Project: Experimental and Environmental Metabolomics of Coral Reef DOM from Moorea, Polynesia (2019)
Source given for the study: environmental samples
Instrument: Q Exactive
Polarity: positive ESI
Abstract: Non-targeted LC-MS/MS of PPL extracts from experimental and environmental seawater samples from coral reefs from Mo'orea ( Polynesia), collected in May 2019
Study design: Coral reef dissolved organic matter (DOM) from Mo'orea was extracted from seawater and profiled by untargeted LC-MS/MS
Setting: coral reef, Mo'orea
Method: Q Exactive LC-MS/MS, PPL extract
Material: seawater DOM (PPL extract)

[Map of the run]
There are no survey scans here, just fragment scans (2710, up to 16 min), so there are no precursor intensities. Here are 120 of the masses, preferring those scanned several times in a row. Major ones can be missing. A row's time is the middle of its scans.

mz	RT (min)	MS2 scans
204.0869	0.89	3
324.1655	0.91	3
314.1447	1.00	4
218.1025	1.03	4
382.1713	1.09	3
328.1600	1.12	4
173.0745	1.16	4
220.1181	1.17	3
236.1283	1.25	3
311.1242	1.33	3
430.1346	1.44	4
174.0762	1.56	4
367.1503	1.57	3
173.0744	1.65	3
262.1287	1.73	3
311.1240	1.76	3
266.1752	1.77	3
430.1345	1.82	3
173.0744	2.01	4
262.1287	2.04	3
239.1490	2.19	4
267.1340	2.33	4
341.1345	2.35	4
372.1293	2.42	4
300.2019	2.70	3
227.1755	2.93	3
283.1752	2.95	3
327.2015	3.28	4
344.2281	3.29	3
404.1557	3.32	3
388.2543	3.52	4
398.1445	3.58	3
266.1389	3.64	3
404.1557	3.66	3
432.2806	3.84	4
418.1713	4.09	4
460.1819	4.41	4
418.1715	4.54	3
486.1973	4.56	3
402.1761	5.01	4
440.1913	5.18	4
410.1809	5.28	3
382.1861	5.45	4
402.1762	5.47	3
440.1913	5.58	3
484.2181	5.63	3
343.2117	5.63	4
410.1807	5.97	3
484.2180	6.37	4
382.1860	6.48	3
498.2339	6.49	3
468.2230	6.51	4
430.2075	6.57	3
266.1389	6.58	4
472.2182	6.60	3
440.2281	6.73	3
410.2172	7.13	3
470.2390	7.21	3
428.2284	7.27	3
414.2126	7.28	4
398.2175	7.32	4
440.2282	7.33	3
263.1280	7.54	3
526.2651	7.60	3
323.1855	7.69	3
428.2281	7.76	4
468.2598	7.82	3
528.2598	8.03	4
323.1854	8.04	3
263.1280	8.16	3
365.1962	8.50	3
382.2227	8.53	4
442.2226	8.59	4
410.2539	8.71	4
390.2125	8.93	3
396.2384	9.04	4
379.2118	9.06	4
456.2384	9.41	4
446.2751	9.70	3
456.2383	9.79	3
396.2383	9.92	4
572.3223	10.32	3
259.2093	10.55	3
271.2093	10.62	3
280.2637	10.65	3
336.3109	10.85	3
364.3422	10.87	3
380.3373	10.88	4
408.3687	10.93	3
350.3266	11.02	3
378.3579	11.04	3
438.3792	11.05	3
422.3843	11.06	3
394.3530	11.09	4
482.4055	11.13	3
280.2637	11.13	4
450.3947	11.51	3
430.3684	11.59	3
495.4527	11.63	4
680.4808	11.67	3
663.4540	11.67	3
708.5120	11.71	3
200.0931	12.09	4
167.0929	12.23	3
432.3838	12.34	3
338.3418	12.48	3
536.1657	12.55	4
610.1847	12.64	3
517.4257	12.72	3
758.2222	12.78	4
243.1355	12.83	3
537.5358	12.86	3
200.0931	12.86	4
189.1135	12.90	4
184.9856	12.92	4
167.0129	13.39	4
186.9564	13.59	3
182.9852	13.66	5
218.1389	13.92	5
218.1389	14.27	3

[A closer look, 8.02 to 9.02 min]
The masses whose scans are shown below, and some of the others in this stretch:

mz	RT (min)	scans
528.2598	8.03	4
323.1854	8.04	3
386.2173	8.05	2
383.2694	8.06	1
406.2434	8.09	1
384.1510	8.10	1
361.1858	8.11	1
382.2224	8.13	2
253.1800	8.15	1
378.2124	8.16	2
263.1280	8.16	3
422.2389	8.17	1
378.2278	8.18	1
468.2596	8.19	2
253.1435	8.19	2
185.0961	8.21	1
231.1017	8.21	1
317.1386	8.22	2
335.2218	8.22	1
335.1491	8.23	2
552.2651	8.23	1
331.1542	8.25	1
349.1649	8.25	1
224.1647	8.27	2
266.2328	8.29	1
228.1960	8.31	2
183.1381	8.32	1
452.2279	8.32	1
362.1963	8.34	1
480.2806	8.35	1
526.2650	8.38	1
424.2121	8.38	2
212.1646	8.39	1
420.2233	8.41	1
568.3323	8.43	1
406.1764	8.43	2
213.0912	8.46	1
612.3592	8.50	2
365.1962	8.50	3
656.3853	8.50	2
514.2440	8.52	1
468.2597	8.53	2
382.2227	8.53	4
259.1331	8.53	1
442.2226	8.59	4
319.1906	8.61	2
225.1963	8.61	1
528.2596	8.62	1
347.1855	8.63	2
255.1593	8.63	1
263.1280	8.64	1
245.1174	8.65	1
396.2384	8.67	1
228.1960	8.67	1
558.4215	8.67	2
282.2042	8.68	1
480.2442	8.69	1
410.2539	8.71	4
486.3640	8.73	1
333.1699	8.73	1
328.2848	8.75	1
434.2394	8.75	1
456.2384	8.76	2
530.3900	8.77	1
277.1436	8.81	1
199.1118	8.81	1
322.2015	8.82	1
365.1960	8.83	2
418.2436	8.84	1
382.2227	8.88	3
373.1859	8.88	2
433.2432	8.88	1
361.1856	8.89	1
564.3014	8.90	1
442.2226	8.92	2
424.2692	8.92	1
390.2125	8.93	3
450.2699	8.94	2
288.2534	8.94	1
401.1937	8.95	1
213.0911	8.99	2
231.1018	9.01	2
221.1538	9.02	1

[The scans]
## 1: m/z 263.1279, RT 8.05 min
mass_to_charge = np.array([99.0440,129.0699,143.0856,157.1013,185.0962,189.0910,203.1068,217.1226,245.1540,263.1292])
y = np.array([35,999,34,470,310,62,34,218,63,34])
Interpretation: The ion is C15H19O4+. (p = 1.00).
Assigned peaks: 129.0699: C10H9+ (C5H10O4 lost) | 157.1013: C12H13+ (C3H6O4 lost) | 185.0962: C13H13O+ (C2H6O3 lost) | 189.0910: C12H13O2+ (C3H6O2 lost) | 217.1226: C14H17O2+ (CH2O2 lost) | 263.1292: C15H19O4+ (precursor)

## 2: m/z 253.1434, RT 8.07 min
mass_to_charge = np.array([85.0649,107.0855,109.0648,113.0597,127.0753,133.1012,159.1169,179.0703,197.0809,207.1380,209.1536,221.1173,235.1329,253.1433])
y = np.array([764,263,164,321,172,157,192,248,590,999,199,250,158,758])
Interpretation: C14H21O4+; most likely C14H20O4 as [M+H]+. No structure assigned. (p = 0.87).
Assigned peaks: 85.0649: C5H9O+ (C9H12O3 lost) | 107.0855: C8H11+ (C6H10O4 lost) | 109.0648: C7H9O+ (C7H12O3 lost) | 113.0597: C6H9O2+ (C8H12O2 lost) | 127.0753: C7H11O2+ (C7H10O2 lost) | 133.1012: C10H13+ (C4H8O4 lost) | 159.1169: C12H15+ (C2H6O4 lost) | 179.0703: C10H11O3+ (C4H10O lost) | 197.0809: C10H13O4+ (C4H8 lost) | 207.1380: C13H19O2+ (CH2O2 lost) | 209.1536: C13H21O2+ (CO2 lost) | 221.1173: C13H17O3+ (CH4O lost) | 235.1329: C14H19O3+ (H2O lost) | 253.1433: C14H21O4+ (precursor)

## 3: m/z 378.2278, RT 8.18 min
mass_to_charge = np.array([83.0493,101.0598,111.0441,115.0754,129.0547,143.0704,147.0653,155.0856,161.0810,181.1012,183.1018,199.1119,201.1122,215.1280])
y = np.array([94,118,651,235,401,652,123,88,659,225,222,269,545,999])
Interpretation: The ion is C21H32NO5+. (p = 0.91).
Assigned peaks: 83.0493: C5H7O+ | 101.0598: C5H9O2+ | 111.0441: C6H7O2+ | 115.0754: C6H11O2+ | 129.0547: C6H9O3+ | 143.0704: C7H11O3+ | 147.0653: C6H11O4+ | 155.0856: C12H11+ | 161.0810: C7H13O4+ | 181.1012: C14H13+ | 183.1018: C10H15O3+ (C11H17NO2 lost) | 199.1119: C14H15O+ (C7H17NO4 lost) | 201.1122: C10H17O4+ (C11H15NO lost) | 215.1280: C11H19O4+ (C10H13NO lost)

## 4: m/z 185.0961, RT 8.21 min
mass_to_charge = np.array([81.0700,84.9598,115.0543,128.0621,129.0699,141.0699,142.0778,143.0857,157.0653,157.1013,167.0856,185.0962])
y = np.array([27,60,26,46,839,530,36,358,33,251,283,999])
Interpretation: The ion is C13H13O+. (p = 1.00).
Assigned peaks: 129.0699: C10H9+ (C3H4O lost) | 141.0699: C11H9+ (C2H4O lost) | 143.0857: C11H11+ (C2H2O lost) | 157.1013: C12H13+ (CO lost) | 167.0856: C13H11+ (H2O lost) | 185.0962: C13H13O+ (precursor)

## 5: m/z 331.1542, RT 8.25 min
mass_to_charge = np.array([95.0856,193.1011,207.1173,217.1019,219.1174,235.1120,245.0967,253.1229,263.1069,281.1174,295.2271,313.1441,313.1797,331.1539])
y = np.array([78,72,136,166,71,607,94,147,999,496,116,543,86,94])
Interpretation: The ion is C19H23O5+. (p = 1.00).
Assigned peaks: 95.0856: C7H11+ | 193.1011: C15H13+ (C4H10O5 lost) | 207.1173: C16H15+ (C3H8O5 lost) | 217.1019: C17H13+ | 219.1174: C17H15+ | 235.1120: C17H15O+ | 245.0967: C18H13O+ | 253.1229: C17H17O2+ (C2H6O3 lost) | 263.1069: C18H15O2+ | 281.1174: C18H17O3+ | 313.1441: C19H21O4+ (H2O lost) | 331.1539: C19H23O5+ (precursor)

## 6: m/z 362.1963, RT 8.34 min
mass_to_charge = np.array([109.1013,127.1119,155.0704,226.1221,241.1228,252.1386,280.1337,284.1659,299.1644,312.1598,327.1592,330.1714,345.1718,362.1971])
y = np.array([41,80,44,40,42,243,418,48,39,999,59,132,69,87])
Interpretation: The ion is C20H28NO5+. (p = 1.00).
Assigned peaks: 109.1013: C8H13+ | 127.1119: C8H15O+ | 155.0704: C8H11O3+ | 226.1221: C15H16NO+ (C5H12O4 lost) | 241.1228: C16H17O2+ (C4H11NO3 lost) | 252.1386: C17H18NO+ | 280.1337: C18H18NO2+ | 312.1598: C19H22NO3+ | 327.1592: C20H23O4+ (H2O + NH3 lost) | 330.1714: C19H24NO4+ (CH4O lost) | 362.1971: C20H28NO5+ (precursor)

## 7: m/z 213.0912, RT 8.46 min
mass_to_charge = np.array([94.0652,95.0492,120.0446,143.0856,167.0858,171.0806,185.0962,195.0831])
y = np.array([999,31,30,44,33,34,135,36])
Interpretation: Best ion formula, uncertain: C14H13O2+. This spectrum alone may not be enough to confirm it. Much of the strong signal is not assigned to this ion.

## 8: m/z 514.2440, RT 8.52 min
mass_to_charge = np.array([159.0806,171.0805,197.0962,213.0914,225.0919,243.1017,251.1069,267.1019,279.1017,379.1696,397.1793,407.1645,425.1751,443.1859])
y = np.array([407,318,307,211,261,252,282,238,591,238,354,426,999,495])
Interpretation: C28H36NO8+; most likely C28H32O8 as [M+NH4]+. No structure assigned. (p = 0.93).
Assigned peaks: 159.0806: C11H11O+ | 171.0805: C12H11O+ | 197.0962: C14H13O+ | 213.0914: C14H13O2+ | 225.0919: C15H13O2+ | 243.1017: C15H15O3+ | 251.1069: C17H15O2+ | 267.1019: C17H15O3+ | 279.1017: C18H15O3+ | 379.1696: C27H23O2+ | 397.1793: C27H25O3+ | 425.1751: C28H25O4+ | 443.1859: C28H27O5+

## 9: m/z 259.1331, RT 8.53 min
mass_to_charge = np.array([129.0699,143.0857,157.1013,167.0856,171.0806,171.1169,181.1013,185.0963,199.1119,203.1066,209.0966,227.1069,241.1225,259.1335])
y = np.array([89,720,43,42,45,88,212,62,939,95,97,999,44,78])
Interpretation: The ion is C16H19O3+. (p = 1.00).
Assigned peaks: 129.0699: C10H9+ (C6H10O3 lost) | 143.0857: C11H11+ (C5H8O3 lost) | 157.1013: C12H13+ (C4H6O3 lost) | 167.0856: C13H11+ (C3H8O3 lost) | 171.0806: C12H11O+ (C4H8O2 lost) | 171.1169: C13H15+ (C3H4O3 lost) | 181.1013: C14H13+ (C2H6O3 lost) | 185.0963: C13H13O+ (C3H6O2 lost) | 199.1119: C14H15O+ (C2H4O2 lost) | 203.1066: C13H15O2+ (C3H4O lost) | 209.0966: C15H13O+ | 227.1069: C15H15O2+ (CH4O lost) | 241.1225: C16H17O2+ (H2O lost) | 259.1335: C16H19O3+ (precursor)

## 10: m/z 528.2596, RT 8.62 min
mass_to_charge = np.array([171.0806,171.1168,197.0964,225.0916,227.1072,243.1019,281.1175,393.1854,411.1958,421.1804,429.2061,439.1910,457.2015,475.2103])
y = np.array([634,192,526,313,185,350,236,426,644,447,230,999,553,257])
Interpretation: C29H38NO8+; most likely C29H34O8 as [M+NH4]+. No structure assigned. (p = 0.94).
Assigned peaks: 171.0806: C12H11O+ | 171.1168: C13H15+ | 197.0964: C14H13O+ | 225.0916: C15H13O2+ | 227.1072: C15H15O2+ | 243.1019: C15H15O3+ | 281.1175: C18H17O3+ | 393.1854: C28H25O2+ | 411.1958: C28H27O3+ | 429.2061: C28H29O4+ | 439.1910: C29H27O4+ | 457.2015: C29H29O5+

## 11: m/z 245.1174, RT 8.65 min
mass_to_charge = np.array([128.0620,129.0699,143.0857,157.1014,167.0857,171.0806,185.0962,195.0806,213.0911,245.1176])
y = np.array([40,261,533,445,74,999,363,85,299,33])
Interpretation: The ion is C15H17O3+. (p = 1.00).
Assigned peaks: 129.0699: C10H9+ (C5H8O3 lost) | 143.0857: C11H11+ (C4H6O3 lost) | 157.1014: C12H13+ (C3H4O3 lost) | 167.0857: C13H11+ (C2H6O3 lost) | 171.0806: C12H11O+ (C3H6O2 lost) | 185.0962: C13H13O+ (C2H4O2 lost) | 195.0806: C14H11O+ | 213.0911: C14H13O2+ (CH4O lost) | 245.1176: C15H17O3+ (precursor)

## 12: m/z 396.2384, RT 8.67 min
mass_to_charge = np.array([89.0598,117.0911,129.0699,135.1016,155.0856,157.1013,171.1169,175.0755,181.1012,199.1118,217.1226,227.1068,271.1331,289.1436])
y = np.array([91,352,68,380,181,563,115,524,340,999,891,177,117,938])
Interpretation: C21H34NO6+; most likely C21H30O6 as [M+NH4]+. No structure assigned. (p = 0.95).
Assigned peaks: 117.0911: C6H13O2+ | 129.0699: C10H9+ | 135.1016: C6H15O3+ | 155.0856: C12H11+ | 157.1013: C12H13+ | 171.1169: C13H15+ | 175.0755: C11H11O2+ | 181.1012: C14H13+ | 199.1118: C14H15O+ | 217.1226: C14H17O2+ (C7H17NO4 lost)

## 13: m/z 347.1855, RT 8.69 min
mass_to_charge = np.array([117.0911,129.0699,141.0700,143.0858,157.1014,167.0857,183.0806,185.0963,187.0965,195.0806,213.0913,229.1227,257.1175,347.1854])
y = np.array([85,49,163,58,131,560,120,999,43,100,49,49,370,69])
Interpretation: The ion is C20H27O5+. (p = 1.00).
Assigned peaks: 117.0911: C6H13O2+ | 129.0699: C10H9+ | 141.0700: C11H9+ | 143.0858: C11H11+ | 157.1014: C12H13+ (C8H14O5 lost) | 167.0857: C13H11+ (C7H16O5 lost) | 183.0806: C13H11O+ (C7H16O4 lost) | 185.0963: C13H13O+ (C7H14O4 lost) | 187.0965: C9H15O4+ (C11H12O lost) | 213.0913: C14H13O2+ (C6H14O3 lost) | 229.1227: C15H17O2+ (C5H10O3 lost) | 257.1175: C16H17O3+ (C4H10O2 lost) | 347.1854: C20H27O5+ (precursor)

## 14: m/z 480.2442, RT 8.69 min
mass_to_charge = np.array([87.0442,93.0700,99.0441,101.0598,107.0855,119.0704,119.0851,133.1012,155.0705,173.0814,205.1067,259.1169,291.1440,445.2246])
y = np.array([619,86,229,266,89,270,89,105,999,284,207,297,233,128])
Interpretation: C21H38NO11+; most likely C21H34O11 as [M+NH4]+. No structure assigned. (p = 0.97).
Assigned peaks: 87.0442: C4H7O2+ | 93.0700: C7H9+ | 99.0441: C5H7O2+ | 101.0598: C5H9O2+ | 107.0855: C8H11+ | 119.0704: C5H11O3+ | 119.0851: C9H11+ | 133.1012: C10H13+ | 155.0705: C8H11O3+ | 173.0814: C8H13O4+ | 205.1067: C9H17O5+ | 291.1440: C13H23O7+ (C8H15NO4 lost)

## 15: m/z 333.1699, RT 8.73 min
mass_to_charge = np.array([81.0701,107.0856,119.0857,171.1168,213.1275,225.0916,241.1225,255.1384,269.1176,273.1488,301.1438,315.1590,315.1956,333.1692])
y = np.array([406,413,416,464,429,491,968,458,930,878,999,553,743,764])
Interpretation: The ion is C19H25O5+. (p = 1.00).
Assigned peaks: 81.0701: C6H9+ | 107.0856: C8H11+ | 119.0857: C9H11+ | 171.1168: C13H15+ (C6H10O5 lost) | 213.1275: C15H17O+ (C4H8O4 lost) | 241.1225: C16H17O2+ (C3H8O3 lost) | 255.1384: C17H19O2+ (C2H6O3 lost) | 269.1176: C17H17O3+ | 273.1488: C17H21O3+ (C2H4O2 lost) | 301.1438: C18H21O4+ (CH4O lost) | 315.1590: C19H23O4+ (H2O lost) | 333.1692: C19H25O5+ (precursor)

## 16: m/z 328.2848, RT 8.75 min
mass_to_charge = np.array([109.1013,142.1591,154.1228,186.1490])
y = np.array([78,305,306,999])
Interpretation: Best ion formula, uncertain: C19H38NO3+. (p = 0.88).
Assigned peaks: 109.1013: C8H13+ | 142.1591: C9H20N+ (C10H18O3 lost) | 154.1228: C9H16NO+ (C10H22O2 lost) | 186.1490: C10H20NO2+ (C9H18O lost)

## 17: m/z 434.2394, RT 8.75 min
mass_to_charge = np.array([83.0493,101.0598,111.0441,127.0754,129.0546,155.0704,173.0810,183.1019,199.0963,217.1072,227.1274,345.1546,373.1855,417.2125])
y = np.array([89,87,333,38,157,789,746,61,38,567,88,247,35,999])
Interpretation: C20H36NO9+; most likely C20H32O9 as [M+NH4]+. No structure assigned. (p = 0.97).
Chance of each structure for C20H32O9 [M+NH4]+: 15% O=C1CCCCC(=O)OCCOCCOC(=O)CCCCC(=O)OCCCCO1 (in silico) | 85% other
Assigned peaks: 83.0493: C5H7O+ | 101.0598: C5H9O2+ | 111.0441: C6H7O2+ | 129.0546: C6H9O3+ | 155.0704: C8H11O3+ | 173.0810: C8H13O4+ | 183.1019: C10H15O3+ | 217.1072: C10H17O5+ | 227.1274: C12H19O4+ | 345.1546: C16H25O8+ (C4H11NO lost) | 417.2125: C20H33O9+ (NH3 lost)

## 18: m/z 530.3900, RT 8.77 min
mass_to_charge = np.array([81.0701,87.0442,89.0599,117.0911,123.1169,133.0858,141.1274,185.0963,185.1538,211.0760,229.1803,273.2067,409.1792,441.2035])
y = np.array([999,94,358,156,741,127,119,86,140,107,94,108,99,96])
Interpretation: C25H56NO10+; most likely C25H52O10 as [M+NH4]+. No structure assigned. (p = 0.83).
Assigned peaks: 81.0701: C6H9+ | 87.0442: C4H7O2+ | 89.0599: C4H9O2+ | 117.0911: C6H13O2+ | 123.1169: C9H15+ | 133.0858: C6H13O3+ | 141.1274: C9H17O+ | 185.0963: C13H13O+ | 185.1538: C11H21O2+ | 229.1803: C13H25O3+ | 273.2067: C15H29O4+

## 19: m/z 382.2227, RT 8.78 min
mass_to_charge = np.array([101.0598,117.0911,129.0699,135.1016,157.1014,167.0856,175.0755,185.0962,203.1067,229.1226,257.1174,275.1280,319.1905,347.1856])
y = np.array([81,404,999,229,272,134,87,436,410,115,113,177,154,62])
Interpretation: C20H32NO6+; most likely C20H28O6 as [M+NH4]+. No structure assigned. (p = 0.99).
Assigned peaks: 101.0598: C5H9O2+ | 117.0911: C6H13O2+ | 129.0699: C10H9+ | 135.1016: C6H15O3+ | 157.1014: C12H13+ | 167.0856: C13H11+ | 175.0755: C11H11O2+ | 185.0962: C13H13O+ | 203.1067: C13H15O2+ (C7H17NO4 lost) | 319.1905: C19H27O4+ (CH5NO2 lost) | 347.1856: C20H27O5+ (H2O + NH3 lost)

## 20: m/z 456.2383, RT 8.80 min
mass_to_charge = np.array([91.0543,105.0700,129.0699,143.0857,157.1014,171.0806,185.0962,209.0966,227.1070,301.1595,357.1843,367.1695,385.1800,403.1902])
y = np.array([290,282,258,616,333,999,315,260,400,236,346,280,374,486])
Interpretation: C26H34NO6+; most likely C26H30O6 as [M+NH4]+. No structure assigned. (p = 0.97).
Assigned peaks: 91.0543: C7H7+ | 105.0700: C8H9+ | 129.0699: C10H9+ | 143.0857: C11H11+ | 157.1014: C12H13+ | 171.0806: C12H11O+ | 185.0962: C13H13O+ | 209.0966: C15H13O+ | 227.1070: C15H15O2+ | 357.1843: C25H25O2+ | 367.1695: C26H23O2+ | 385.1800: C26H25O3+ | 403.1902: C26H27O4+ (2 H2O + NH3 lost)

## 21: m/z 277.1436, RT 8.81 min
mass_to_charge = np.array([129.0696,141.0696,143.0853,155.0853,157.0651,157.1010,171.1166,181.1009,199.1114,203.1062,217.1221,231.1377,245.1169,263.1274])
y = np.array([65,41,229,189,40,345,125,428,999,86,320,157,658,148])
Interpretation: The ion is C16H21O4+. (p = 1.00).
Assigned peaks: 129.0696: C10H9+ (C6H12O4 lost) | 141.0696: C11H9+ (C5H12O4 lost) | 143.0853: C11H11+ (C5H10O4 lost) | 155.0853: C12H11+ (C4H10O4 lost) | 157.0651: C11H9O+ (C5H12O3 lost) | 157.1010: C12H13+ (C4H8O4 lost) | 171.1166: C13H15+ (C3H6O4 lost) | 181.1009: C14H13+ | 199.1114: C14H15O+ (C2H6O3 lost) | 203.1062: C13H15O2+ (C3H6O2 lost) | 217.1221: C14H17O2+ (C2H4O2 lost) | 231.1377: C15H19O2+ (CH2O2 lost) | 245.1169: C15H17O3+ (CH4O lost) | 263.1274: C15H19O4+ (CH2 lost)

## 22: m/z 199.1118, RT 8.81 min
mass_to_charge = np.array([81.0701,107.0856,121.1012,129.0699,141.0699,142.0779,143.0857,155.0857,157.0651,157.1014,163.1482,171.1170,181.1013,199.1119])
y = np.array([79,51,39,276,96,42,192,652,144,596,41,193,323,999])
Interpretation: The ion is C14H15O+. (p = 1.00).
Assigned peaks: 81.0701: C6H9+ (C8H6O lost) | 107.0856: C8H11+ (C6H4O lost) | 129.0699: C10H9+ (C4H6O lost) | 141.0699: C11H9+ (C3H6O lost) | 143.0857: C11H11+ (C3H4O lost) | 155.0857: C12H11+ (C2H4O lost) | 157.0651: C11H9O+ (C3H6 lost) | 157.1014: C12H13+ (C2H2O lost) | 171.1170: C13H15+ (CO lost) | 181.1013: C14H13+ (H2O lost) | 199.1119: C14H15O+ (precursor)

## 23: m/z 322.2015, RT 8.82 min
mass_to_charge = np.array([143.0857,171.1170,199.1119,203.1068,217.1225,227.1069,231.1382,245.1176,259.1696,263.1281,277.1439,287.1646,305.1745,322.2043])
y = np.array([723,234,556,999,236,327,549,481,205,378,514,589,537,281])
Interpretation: C18H28NO4+; most likely C18H24O4 as [M+NH4]+. No structure assigned. (p = 0.97).
Assigned peaks: 143.0857: C11H11+ (C7H17NO4 lost) | 171.1170: C13H15+ (C5H13NO4 lost) | 203.1068: C13H15O2+ (C5H13NO2 lost) | 217.1225: C14H17O2+ (C4H11NO2 lost) | 227.1069: C15H15O2+ | 231.1382: C15H19O2+ (C3H9NO2 lost) | 245.1176: C15H17O3+ | 259.1696: C17H23O2+ (CH5NO2 lost) | 263.1281: C15H19O4+ (C3H9N lost) | 277.1439: C16H21O4+ (C2H7N lost) | 287.1646: C18H23O3+ (H2O + NH3 lost) | 305.1745: C18H25O4+ (NH3 lost) | 322.2043: C18H28NO4+ (precursor)

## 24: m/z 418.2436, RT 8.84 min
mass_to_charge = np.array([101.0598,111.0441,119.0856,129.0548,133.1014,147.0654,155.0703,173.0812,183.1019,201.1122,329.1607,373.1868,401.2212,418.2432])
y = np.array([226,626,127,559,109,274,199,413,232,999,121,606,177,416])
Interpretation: The ion is C20H36NO8+. (p = 1.00).
Assigned peaks: 101.0598: C5H9O2+ | 111.0441: C6H7O2+ | 119.0856: C9H11+ | 129.0548: C6H9O3+ | 133.1014: C10H13+ | 147.0654: C6H11O4+ | 155.0703: C8H11O3+ | 173.0812: C8H13O4+ | 183.1019: C10H15O3+ | 201.1122: C10H17O4+ | 329.1607: C16H25O7+ (C4H11NO lost) | 373.1868: C18H29O8+ (C2H7N lost) | 418.2432: C20H36NO8+ (precursor)

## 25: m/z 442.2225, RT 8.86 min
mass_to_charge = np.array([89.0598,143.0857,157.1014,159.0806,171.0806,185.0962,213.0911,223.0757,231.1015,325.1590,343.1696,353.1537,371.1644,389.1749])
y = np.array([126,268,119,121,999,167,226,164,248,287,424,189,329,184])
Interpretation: C25H32NO6+; most likely C25H28O6 as [M+NH4]+. No structure assigned. (p = 0.97).
Assigned peaks: 143.0857: C11H11+ | 157.1014: C12H13+ | 159.0806: C11H11O+ | 171.0806: C12H11O+ | 185.0962: C13H13O+ | 213.0911: C14H13O2+ | 223.0757: C15H11O2+ | 231.1015: C14H15O3+ | 325.1590: C24H21O+ | 343.1696: C24H23O2+ | 353.1537: C25H21O2+ | 371.1644: C25H23O3+ | 389.1749: C25H25O4+ (2 H2O + NH3 lost)

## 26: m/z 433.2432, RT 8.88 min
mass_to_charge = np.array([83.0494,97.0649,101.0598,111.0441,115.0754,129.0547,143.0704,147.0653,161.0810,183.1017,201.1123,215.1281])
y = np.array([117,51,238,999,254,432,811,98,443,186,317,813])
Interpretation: C21H37O9+; most likely C21H36O9 as [M+H]+. No structure assigned. (p = 0.75).
Assigned peaks: 83.0494: C5H7O+ | 97.0649: C6H9O+ | 101.0598: C5H9O2+ | 111.0441: C6H7O2+ | 115.0754: C6H11O2+ | 129.0547: C6H9O3+ | 143.0704: C7H11O3+ | 147.0653: C6H11O4+ | 161.0810: C7H13O4+ | 183.1017: C10H15O3+ | 201.1123: C10H17O4+ | 215.1281: C11H19O4+

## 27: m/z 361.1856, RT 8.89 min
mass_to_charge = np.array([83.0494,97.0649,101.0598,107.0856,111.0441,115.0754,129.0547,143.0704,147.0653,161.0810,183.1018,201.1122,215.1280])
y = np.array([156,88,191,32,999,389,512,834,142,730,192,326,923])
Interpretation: C17H29O8+; most likely C17H28O8 as [M+H]+. No structure assigned. (p = 0.97).
Assigned peaks: 83.0494: C5H7O+ | 97.0649: C6H9O+ | 101.0598: C5H9O2+ | 111.0441: C6H7O2+ | 115.0754: C6H11O2+ | 129.0547: C6H9O3+ | 143.0704: C7H11O3+ | 147.0653: C6H11O4+ | 161.0810: C7H13O4+ | 183.1018: C10H15O3+ (C7H14O5 lost) | 201.1122: C10H17O4+ (C7H12O4 lost) | 215.1280: C11H19O4+ (C6H10O4 lost)

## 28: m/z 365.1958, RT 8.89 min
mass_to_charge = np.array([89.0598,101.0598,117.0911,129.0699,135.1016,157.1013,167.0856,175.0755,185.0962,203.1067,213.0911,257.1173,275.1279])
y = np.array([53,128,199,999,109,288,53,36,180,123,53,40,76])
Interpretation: Comes out with scan 19, and together they fit one molecule, C20H28O6, as [M+NH4]+ there and [M+H]+ here. That would make the ion C20H29O6+.
Assigned peaks: 89.0598: C4H9O2+ | 101.0598: C5H9O2+ | 117.0911: C6H13O2+ | 129.0699: C10H9+ | 135.1016: C6H15O3+ | 157.1013: C12H13+ | 167.0856: C13H11+ | 185.0962: C13H13O+ (C7H16O5 lost) | 203.1067: C13H15O2+ (C7H14O4 lost) | 275.1279: C16H19O4+ (C4H10O2 lost)

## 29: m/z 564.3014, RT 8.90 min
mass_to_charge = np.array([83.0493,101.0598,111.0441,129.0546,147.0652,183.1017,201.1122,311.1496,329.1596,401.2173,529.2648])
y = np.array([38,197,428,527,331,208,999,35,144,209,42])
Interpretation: C26H46NO12+; most likely C26H42O12 as [M+NH4]+. No structure assigned. (p = 0.98). Class: Carboxylic acids and derivatives.
Chance of each structure for C26H42O12 [M+NH4]+: 18% O=C(O)CCCCC(=O)OCCCCOC(=O)CCCCC(=O)OCCCCOC(=O)CCCCC(=O)O (in silico) | 82% other
Assigned peaks: 101.0598: C5H9O2+ | 111.0441: C6H7O2+ | 129.0546: C6H9O3+ | 147.0652: C6H11O4+ | 183.1017: C10H15O3+ | 201.1122: C10H17O4+ | 329.1596: C16H25O7+ | 401.2173: C20H33O8+ (C6H13NO4 lost) | 529.2648: C26H41O11+ (H2O + NH3 lost)

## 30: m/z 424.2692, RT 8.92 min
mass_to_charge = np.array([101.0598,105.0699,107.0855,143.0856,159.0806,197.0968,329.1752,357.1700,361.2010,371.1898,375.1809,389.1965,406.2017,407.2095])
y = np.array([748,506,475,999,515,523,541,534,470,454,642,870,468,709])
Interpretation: The ion is C23H38NO6+. (p = 0.94).
Assigned peaks: 101.0598: C5H9O2+ | 105.0699: C8H9+ | 107.0855: C8H11+ | 143.0856: C11H11+ | 159.0806: C11H11O+ | 197.0968: C14H13O+ | 329.1752: C20H25O4+ | 361.2010: C21H29O5+

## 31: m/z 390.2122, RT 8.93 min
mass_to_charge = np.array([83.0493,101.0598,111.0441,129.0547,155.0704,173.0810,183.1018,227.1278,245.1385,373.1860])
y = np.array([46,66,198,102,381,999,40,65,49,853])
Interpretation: C18H32NO8+; most likely C18H28O8 as [M+NH4]+. No structure assigned. (p = 1.00). Class: Carboxylic acids and derivatives.
Chance of each structure for C18H28O8 [M+NH4]+: 11% O=C1CCCCC(=O)OCCOC(=O)CCCCC(=O)OCCCCO1 (in silico) | 89% other
Assigned peaks: 83.0493: C5H7O+ | 101.0598: C5H9O2+ | 111.0441: C6H7O2+ | 129.0547: C6H9O3+ | 155.0704: C8H11O3+ | 173.0810: C8H13O4+ | 183.1018: C10H15O3+ | 227.1278: C12H19O4+ (C6H13NO4 lost) | 245.1385: C12H21O5+ (C6H11NO3 lost) | 373.1860: C18H29O8+ (NH3 lost)

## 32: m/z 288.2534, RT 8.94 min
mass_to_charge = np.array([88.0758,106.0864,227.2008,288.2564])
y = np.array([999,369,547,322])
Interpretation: [M+H]+, C16H33NO3, C(CO)N(CCO)C(=O)CCCCCCCCCCC, Lauryl diethanolamide [level 2] Chain, branch and double-bond positions are not determined.
Assigned peaks: 88.0758: C4H10NO+ | 106.0864: C4H12NO2+ (C12H22O lost) | 227.2008: C14H27O2+ (C2H7NO lost) | 288.2564: C16H34NO3+ (precursor)

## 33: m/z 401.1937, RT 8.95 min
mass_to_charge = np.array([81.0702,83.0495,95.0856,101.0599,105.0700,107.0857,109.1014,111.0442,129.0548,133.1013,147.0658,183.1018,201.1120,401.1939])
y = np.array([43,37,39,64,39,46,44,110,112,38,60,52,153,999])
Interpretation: C21H30NaO6+; most likely C21H30O6 as [M+Na]+. No structure assigned. (p = 0.76).
Assigned peaks: 81.0702: C6H9+ | 83.0495: C5H7O+ | 95.0856: C7H11+ | 101.0599: C5H9O2+ | 105.0700: C8H9+ | 107.0857: C8H11+ | 109.1014: C8H13+ | 111.0442: C6H7O2+ | 129.0548: C6H9O3+ | 133.1013: C10H13+ | 147.0658: C6H11O4+ | 183.1018: C10H15O3+ | 201.1120: C10H17O4+ | 401.1939: C21H30NaO6+ (precursor)

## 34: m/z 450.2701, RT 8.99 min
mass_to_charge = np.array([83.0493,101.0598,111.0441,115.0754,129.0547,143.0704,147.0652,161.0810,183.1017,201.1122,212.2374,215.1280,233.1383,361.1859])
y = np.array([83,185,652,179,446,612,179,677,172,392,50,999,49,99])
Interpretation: Elutes with scan 26, and together they fit one molecule, C21H36O9, as [M+H]+ there and [M+NH4]+ here. That would make the ion C21H40NO9+.
Assigned peaks: 83.0493: C5H7O+ | 101.0598: C5H9O2+ | 111.0441: C6H7O2+ | 115.0754: C6H11O2+ | 129.0547: C6H9O3+ | 143.0704: C7H11O3+ | 147.0652: C6H11O4+ | 161.0810: C7H13O4+ | 183.1017: C10H15O3+ | 201.1122: C10H17O4+ | 212.2374: C14H30N+ | 215.1280: C11H19O4+ | 233.1383: C11H21O5+ | 361.1859: C17H29O8+ (C4H11NO lost)

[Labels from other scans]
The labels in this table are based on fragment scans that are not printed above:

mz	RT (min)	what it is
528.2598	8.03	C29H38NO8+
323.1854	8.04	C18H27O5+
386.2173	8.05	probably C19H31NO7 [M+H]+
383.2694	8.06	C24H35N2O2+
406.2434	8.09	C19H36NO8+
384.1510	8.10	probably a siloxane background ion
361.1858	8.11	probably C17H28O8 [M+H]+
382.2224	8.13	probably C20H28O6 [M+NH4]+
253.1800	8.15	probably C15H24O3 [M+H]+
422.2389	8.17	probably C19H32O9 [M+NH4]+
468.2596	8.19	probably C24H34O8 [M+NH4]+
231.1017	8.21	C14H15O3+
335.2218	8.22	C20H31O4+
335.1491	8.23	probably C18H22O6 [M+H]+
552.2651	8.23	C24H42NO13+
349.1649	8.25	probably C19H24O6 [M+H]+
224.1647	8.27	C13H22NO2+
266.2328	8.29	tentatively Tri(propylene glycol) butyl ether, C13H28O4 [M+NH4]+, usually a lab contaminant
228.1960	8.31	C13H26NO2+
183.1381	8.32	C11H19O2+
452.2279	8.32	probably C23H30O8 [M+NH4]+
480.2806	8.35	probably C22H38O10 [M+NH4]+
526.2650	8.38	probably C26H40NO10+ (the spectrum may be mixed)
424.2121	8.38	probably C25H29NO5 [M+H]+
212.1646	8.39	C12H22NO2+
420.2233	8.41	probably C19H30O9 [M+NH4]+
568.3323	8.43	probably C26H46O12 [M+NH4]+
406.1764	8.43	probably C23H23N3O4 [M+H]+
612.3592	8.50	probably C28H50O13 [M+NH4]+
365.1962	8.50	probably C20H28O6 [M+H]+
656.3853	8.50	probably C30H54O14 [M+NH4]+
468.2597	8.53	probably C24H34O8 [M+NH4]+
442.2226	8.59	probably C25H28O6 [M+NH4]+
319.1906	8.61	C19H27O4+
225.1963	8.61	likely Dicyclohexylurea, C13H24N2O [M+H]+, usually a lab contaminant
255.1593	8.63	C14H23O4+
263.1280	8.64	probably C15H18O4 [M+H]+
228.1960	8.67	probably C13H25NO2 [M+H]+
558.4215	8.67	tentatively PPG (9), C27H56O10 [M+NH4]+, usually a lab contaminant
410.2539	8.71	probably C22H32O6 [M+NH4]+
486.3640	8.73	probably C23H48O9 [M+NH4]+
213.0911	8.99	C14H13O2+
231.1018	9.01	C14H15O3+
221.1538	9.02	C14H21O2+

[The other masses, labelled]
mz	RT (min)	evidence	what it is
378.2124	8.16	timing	probably [M+NH4]+ of the molecule that gives 361.1858 (C17H28O8)
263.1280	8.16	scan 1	C15H19O4+
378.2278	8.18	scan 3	C21H32NO5+
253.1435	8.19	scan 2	probably C14H20O4 [M+H]+
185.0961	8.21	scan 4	C13H13O+
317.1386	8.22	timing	probably [M+H-H2O]+ of the molecule that gives 335.1491 (C18H22O6)
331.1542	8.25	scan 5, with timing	probably [M+H-H2O]+ of the molecule that gives 349.1649 (C19H24O6)
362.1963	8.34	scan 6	C20H28NO5+
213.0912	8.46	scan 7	tentatively C14H13O2+ (the spectrum may be mixed)
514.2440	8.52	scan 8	probably C28H32O8 [M+NH4]+
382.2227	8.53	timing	probably [M+NH4]+ of the molecule that gives 365.1962 (C20H28O6)
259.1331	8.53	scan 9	C16H19O3+
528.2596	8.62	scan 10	probably C29H34O8 [M+NH4]+
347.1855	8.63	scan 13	C20H27O5+
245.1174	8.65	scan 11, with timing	probably [M+H-H2O]+ of the molecule that gives 263.1280 (C15H18O4)
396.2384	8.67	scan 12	probably C21H30O6 [M+NH4]+
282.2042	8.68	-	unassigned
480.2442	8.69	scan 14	probably C21H34O11 [M+NH4]+
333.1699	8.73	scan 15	C19H25O5+
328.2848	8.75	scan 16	tentatively C19H38NO3+
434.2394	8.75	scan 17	probably C20H32O9 [M+NH4]+
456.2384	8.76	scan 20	probably C26H30O6 [M+NH4]+
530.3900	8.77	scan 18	probably C25H52O10 [M+NH4]+
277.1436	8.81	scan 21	C16H21O4+
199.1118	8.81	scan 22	C14H15O+
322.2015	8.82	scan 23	probably C18H24O4 [M+NH4]+
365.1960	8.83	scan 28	probably C20H28O6 [M+H]+
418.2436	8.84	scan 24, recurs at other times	C20H36NO8+ (perhaps background, or a peak's tail)
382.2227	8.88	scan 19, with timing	probably [M+NH4]+ of the molecule that gives 365.1960 (C20H28O6)
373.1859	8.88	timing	probably [M+H]+ of the molecule that gives 390.2125 (C18H28O8)
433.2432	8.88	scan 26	probably C21H36O9 [M+H]+
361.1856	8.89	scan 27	probably C17H28O8 [M+H]+
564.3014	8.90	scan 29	probably C26H42O12 [M+NH4]+
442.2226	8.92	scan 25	probably C25H28O6 [M+NH4]+
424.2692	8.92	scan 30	C23H38NO6+
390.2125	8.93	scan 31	probably C18H28O8 [M+NH4]+
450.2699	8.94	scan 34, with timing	probably [M+NH4]+ of the molecule that gives 433.2432 (C21H36O9)
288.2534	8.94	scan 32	putatively Lauryl diethanolamide or an isomer, C16H33NO3 [M+H]+, usually a lab contaminant
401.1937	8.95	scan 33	probably C21H30O6 [M+Na]+

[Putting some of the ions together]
- At 8.11 min, 2 masses probably come from one molecule, C17H28O8: 361.1858 [M+H]+ and 378.2124 [M+NH4]+.
- At 8.23 min, 2 masses probably come from one molecule, C18H22O6: 335.1491 [M+H]+ and 317.1386 [M+H-H2O]+.
- At 8.25 min, 2 masses probably come from one molecule, C19H24O6: 349.1649 [M+H]+ and 331.1542 [M+H-H2O]+.
- At 8.50 min, 2 masses probably come from one molecule, C20H28O6: 365.1962 [M+H]+ and 382.2227 [M+NH4]+.
- At 8.64 min, 2 masses probably come from one molecule, C15H18O4: 263.1280 [M+H]+ and 245.1174 [M+H-H2O]+.
- At 8.83 min, 2 masses probably come from one molecule, C20H28O6: 365.1960 [M+H]+ and 382.2227 [M+NH4]+.
- At 8.88 min, 2 masses probably come from one molecule, C21H36O9: 433.2432 [M+H]+ and 450.2699 [M+NH4]+.
- At 8.93 min, 2 masses probably come from one molecule, C18H28O8: 390.2125 [M+NH4]+ and 373.1859 [M+H]+.